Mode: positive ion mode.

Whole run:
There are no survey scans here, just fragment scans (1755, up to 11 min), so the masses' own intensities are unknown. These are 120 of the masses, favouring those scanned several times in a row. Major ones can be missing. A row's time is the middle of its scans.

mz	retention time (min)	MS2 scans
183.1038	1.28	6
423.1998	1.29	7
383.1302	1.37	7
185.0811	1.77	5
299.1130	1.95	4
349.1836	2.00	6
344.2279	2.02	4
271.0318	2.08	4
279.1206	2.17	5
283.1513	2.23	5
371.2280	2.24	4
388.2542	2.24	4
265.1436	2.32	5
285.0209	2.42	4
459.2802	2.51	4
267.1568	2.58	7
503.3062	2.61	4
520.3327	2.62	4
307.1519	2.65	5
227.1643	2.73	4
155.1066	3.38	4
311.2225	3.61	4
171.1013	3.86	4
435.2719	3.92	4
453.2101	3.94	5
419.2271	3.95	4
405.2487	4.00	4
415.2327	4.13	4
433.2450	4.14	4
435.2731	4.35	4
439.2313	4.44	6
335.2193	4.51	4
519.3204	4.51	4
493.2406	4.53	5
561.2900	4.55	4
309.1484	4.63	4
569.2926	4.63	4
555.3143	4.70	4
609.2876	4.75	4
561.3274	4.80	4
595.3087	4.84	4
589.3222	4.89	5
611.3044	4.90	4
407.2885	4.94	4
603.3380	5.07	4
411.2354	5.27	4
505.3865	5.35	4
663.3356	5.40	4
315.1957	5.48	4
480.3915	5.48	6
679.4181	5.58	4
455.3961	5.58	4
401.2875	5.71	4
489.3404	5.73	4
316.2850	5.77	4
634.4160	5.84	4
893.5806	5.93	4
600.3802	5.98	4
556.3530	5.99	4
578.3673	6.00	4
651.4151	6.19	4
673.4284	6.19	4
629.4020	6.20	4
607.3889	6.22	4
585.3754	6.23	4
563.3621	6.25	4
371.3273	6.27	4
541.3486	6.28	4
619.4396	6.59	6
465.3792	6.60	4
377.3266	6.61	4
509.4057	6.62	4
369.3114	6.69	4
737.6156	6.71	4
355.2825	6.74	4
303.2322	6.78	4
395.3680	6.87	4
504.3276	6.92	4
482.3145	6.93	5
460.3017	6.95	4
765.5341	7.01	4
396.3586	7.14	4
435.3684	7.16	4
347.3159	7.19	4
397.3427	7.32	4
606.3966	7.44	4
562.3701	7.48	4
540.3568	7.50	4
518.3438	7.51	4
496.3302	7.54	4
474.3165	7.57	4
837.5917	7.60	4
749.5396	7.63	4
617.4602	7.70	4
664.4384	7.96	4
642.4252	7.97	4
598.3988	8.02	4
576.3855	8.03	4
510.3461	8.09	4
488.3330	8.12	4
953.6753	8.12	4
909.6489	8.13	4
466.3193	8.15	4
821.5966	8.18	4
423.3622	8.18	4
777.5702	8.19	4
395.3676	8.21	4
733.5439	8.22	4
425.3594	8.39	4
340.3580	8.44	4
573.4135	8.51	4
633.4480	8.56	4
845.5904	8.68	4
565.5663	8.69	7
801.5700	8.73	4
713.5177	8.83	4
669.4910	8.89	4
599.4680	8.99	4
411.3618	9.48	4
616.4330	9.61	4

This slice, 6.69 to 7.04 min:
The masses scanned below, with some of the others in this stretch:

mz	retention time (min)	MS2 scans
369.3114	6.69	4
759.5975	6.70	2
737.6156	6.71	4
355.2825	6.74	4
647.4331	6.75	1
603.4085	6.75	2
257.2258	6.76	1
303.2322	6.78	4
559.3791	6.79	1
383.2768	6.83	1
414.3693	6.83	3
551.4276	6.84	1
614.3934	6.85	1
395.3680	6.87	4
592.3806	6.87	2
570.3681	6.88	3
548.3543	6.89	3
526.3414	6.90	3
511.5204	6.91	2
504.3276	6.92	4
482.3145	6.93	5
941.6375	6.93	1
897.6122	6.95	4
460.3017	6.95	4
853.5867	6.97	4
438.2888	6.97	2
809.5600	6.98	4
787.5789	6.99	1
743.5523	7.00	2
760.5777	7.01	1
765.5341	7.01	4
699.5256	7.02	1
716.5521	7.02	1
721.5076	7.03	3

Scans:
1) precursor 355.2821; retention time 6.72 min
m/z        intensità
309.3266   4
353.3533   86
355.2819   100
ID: The ion is C19H40NaO4+. This ion alone may not settle the call.

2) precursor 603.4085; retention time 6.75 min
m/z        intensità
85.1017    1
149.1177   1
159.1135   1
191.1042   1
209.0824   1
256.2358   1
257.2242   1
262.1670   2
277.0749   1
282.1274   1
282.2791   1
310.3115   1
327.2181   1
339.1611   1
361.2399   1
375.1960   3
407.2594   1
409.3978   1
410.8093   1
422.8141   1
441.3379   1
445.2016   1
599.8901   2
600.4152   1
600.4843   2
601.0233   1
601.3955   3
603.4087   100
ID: Best ion formula, uncertain: C30H60NaO10+. This ion alone may not settle the call.

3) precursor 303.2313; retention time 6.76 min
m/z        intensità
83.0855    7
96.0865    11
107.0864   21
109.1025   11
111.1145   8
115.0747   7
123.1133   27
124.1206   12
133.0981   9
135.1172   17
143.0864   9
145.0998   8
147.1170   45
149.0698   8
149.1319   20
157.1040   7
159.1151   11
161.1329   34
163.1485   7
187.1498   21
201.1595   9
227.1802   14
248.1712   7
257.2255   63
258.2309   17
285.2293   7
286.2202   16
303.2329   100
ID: The ion is C20H31O2+.

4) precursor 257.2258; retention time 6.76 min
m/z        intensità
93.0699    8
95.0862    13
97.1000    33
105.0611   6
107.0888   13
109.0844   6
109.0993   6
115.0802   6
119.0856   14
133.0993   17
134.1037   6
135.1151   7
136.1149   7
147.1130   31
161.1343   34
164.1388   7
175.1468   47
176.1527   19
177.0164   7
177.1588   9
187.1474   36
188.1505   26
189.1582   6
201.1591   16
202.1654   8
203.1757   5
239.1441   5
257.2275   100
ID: Low-mass fragments fit 119.0856 C9H11+, 93.0699 C7H9+. No formula scored well. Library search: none.

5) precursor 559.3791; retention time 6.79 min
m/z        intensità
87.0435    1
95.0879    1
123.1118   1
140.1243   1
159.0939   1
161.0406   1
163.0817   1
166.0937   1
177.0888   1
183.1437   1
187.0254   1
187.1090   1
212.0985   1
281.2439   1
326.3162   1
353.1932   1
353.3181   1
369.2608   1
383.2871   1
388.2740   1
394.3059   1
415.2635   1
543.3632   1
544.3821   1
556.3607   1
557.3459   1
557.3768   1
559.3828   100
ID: Best ion formula, uncertain: C28H56NaO9+. A better scan would help confirm this.

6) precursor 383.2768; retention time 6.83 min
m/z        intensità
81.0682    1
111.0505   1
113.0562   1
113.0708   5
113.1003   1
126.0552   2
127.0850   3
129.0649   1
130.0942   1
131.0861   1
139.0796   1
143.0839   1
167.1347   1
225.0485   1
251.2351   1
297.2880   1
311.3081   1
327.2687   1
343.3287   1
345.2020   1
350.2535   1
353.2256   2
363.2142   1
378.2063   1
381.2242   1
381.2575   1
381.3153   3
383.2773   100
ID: Neutral losses: C5H8O4 to 251.2351. Low-mass fragments fit 129.0649 C5H9N2O2+, 126.0552 C6H8NO2+, 113.0708 C5H9N2O+. No formula scored well. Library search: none.

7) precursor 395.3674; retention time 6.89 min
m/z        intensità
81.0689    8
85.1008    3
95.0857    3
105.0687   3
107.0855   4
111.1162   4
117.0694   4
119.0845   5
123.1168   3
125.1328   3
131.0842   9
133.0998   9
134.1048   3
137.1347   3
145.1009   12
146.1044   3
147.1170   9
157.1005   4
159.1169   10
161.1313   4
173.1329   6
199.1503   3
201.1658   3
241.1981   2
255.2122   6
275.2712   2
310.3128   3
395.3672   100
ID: Likely formula C29H50O2 ([M+H-2H2O]+, ion C29H47+). Likely class: Steroids and steroid derivatives.
Chance of each structure for C29H50O2 [M+H-2H2O]+:
- Ikshusterol, CCC(CCC(C)C1CCC2C3C(O)C=C4CC(O)CCC4(C)C3CCC12C)C(C)C, p=10%
- not listed, p=90%
Fragment ions:
- 81.0689 C6H9+
- 85.1008 C6H13+
- 95.0857 C7H11+
- 107.0855 C8H11+
- 111.1162 C8H15+
- 117.0694 C9H9+
- 119.0845 C9H11+
- 123.1168 C9H15+
- 125.1328 C9H17+
- 145.1009 C11H13+
- 147.1170 C11H15+
- 157.1005 C12H13+
- 159.1169 C12H15+
- 161.1313 C12H17+
- 173.1329 C13H17+
- 395.3672 precursor

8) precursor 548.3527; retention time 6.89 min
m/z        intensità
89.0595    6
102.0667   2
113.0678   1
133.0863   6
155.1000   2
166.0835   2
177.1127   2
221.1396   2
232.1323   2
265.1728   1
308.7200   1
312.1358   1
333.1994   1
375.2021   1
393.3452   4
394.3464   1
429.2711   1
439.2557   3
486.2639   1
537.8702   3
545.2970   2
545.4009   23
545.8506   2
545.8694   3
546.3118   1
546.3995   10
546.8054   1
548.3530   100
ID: Low-mass fragments fit 133.0863 C6H13O3+, 89.0595 C4H9O2+. No formula scored well. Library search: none.

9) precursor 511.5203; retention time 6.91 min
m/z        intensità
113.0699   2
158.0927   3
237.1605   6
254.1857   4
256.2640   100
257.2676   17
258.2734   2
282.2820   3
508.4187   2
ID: The ion at 256.2640 would be the monomer if this is a proton-bound dimer. Tentative formulas, best first: C32H67N2O2+ 0.29. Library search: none.

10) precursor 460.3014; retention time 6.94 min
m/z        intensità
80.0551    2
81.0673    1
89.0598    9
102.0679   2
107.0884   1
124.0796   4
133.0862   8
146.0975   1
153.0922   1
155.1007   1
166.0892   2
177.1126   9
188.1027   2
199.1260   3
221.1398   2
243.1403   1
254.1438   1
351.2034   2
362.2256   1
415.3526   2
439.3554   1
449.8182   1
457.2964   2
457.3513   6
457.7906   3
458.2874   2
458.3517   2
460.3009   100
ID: Low-mass fragments fit 133.0862 C6H13O3+, 89.0598 C4H9O2+. No formula scored well. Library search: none.

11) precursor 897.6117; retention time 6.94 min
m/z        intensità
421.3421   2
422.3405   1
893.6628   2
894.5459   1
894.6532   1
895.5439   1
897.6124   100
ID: Best ion formula, uncertain: C44H90NaO16+. This ion alone may not settle the call.

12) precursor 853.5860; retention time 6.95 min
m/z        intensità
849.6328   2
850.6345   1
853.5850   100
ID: Best ion formula, uncertain: C42H86NaO15+. This ion alone may not settle the call.

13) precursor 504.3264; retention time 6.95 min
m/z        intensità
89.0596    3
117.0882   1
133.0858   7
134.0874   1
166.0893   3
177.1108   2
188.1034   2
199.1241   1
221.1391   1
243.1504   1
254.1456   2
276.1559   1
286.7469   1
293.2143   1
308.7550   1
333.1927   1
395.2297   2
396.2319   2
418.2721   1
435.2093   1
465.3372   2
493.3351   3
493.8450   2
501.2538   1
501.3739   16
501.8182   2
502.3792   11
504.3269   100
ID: Low-mass fragments fit 133.0858 C6H13O3+, 89.0596 C4H9O2+. No formula scored well. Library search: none.

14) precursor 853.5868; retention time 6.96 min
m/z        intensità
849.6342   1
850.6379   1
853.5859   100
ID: Best ion formula, uncertain: C42H86NaO15+. This ion alone may not settle the call.

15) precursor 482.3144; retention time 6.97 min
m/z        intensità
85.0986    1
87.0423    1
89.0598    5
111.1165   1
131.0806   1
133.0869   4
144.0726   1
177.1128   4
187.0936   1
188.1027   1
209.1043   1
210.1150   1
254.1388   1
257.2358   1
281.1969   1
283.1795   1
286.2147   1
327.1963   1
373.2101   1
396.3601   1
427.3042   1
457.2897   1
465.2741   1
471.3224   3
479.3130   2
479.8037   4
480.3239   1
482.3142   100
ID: Low-mass fragments fit 131.0806 C5H11N2O2+, 111.1165 C8H15+, 89.0598 C4H9O2+. No formula scored well. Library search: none.

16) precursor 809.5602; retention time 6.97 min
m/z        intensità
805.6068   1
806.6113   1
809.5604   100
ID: Best ion formula, uncertain: C40H82NaO14+. This ion alone may not settle the call.

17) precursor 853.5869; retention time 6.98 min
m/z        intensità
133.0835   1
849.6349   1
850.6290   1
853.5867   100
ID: Best ion formula, uncertain: C42H86NaO15+. This ion alone may not settle the call.

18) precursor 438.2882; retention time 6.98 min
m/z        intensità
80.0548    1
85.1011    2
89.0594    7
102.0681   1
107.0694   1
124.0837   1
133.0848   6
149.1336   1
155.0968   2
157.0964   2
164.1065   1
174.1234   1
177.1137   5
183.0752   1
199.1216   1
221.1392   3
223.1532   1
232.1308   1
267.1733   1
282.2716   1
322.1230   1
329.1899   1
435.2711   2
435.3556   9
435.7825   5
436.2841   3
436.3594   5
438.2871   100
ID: Low-mass fragments fit 174.1234 C7H16N3O2+, 107.0694 C4H11O3+, 89.0594 C4H9O2+, 85.1011 C6H13+. No formula scored well. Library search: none.

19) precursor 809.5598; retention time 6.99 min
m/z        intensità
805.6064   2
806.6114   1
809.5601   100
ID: Best ion formula, uncertain: C40H82NaO14+. This ion alone may not settle the call.

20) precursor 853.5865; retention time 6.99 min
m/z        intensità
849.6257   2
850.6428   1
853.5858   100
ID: Best ion formula, uncertain: C42H86NaO15+. This ion alone may not settle the call.

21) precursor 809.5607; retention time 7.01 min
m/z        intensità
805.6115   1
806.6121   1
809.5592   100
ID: Best ion formula, uncertain: C40H82NaO14+. This ion alone may not settle the call.

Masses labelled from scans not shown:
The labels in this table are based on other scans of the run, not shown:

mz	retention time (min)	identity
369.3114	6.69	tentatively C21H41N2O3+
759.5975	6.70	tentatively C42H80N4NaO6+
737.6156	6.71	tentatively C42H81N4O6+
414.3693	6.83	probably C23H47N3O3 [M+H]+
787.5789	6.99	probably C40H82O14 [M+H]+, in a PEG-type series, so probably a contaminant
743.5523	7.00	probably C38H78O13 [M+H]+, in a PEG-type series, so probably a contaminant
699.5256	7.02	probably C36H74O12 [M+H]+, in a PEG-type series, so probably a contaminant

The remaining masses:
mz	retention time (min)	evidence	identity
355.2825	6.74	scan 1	probably C19H40NaO4+
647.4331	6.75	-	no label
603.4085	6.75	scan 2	tentatively C30H60NaO10+
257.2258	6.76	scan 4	no label
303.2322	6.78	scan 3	probably C20H31O2+
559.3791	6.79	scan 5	tentatively C28H56NaO9+
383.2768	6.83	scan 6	no label
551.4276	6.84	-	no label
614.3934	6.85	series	probably an ethoxylated polymer, in a series with steps of C2H4O
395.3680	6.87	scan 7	probably C29H50O2 [M+H-2H2O]+
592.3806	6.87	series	probably an ethoxylated polymer, in a series with steps of C2H4O
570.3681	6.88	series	probably an ethoxylated polymer, in a series with steps of C2H4O
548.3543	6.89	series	probably an ethoxylated polymer, in a series with steps of C2H4O
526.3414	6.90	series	probably an ethoxylated polymer, in a series with steps of C2H4O
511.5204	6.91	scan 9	no label
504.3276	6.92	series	probably an ethoxylated polymer, in a series with steps of C2H4O
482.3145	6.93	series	probably an ethoxylated polymer, in a series with steps of C2H4O
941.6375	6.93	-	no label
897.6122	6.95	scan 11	tentatively C44H90NaO16+
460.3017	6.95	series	probably an ethoxylated polymer, in a series with steps of C2H4O
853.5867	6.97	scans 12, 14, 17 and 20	tentatively C42H86NaO15+
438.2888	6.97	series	probably an ethoxylated polymer, in a series with steps of C2H4O
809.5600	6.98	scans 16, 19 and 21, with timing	probably [M+Na]+ of the molecule that gives 787.5789 (C40H82O14), in a PEG-type series, so probably a contaminant
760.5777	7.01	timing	probably [M+NH4]+ of the molecule that gives 743.5523 (C38H78O13), in a PEG-type series, so probably a contaminant
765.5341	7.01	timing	probably [M+Na]+ of the molecule that gives 743.5523 (C38H78O13), in a PEG-type series, so probably a contaminant
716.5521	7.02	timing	probably [M+NH4]+ of the molecule that gives 699.5256 (C36H74O12), in a PEG-type series, so probably a contaminant
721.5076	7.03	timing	probably [M+Na]+ of the molecule that gives 699.5256 (C36H74O12), in a PEG-type series, so probably a contaminant

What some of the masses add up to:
- At 6.99 min, 2 masses probably come from one molecule, C40H82O14, in a PEG-type series, so probably a contaminant: 787.5789 [M+H]+ and 809.5600 [M+Na]+.
- At 7.00 min, 3 masses probably come from one molecule, C38H78O13, in a PEG-type series, so probably a contaminant: 743.5523 [M+H]+, 765.5341 [M+Na]+ and 760.5777 [M+NH4]+.
- At 7.02 min, 3 masses probably come from one molecule, C36H74O12, in a PEG-type series, so probably a contaminant: 699.5256 [M+H]+, 721.5076 [M+Na]+ and 716.5521 [M+NH4]+.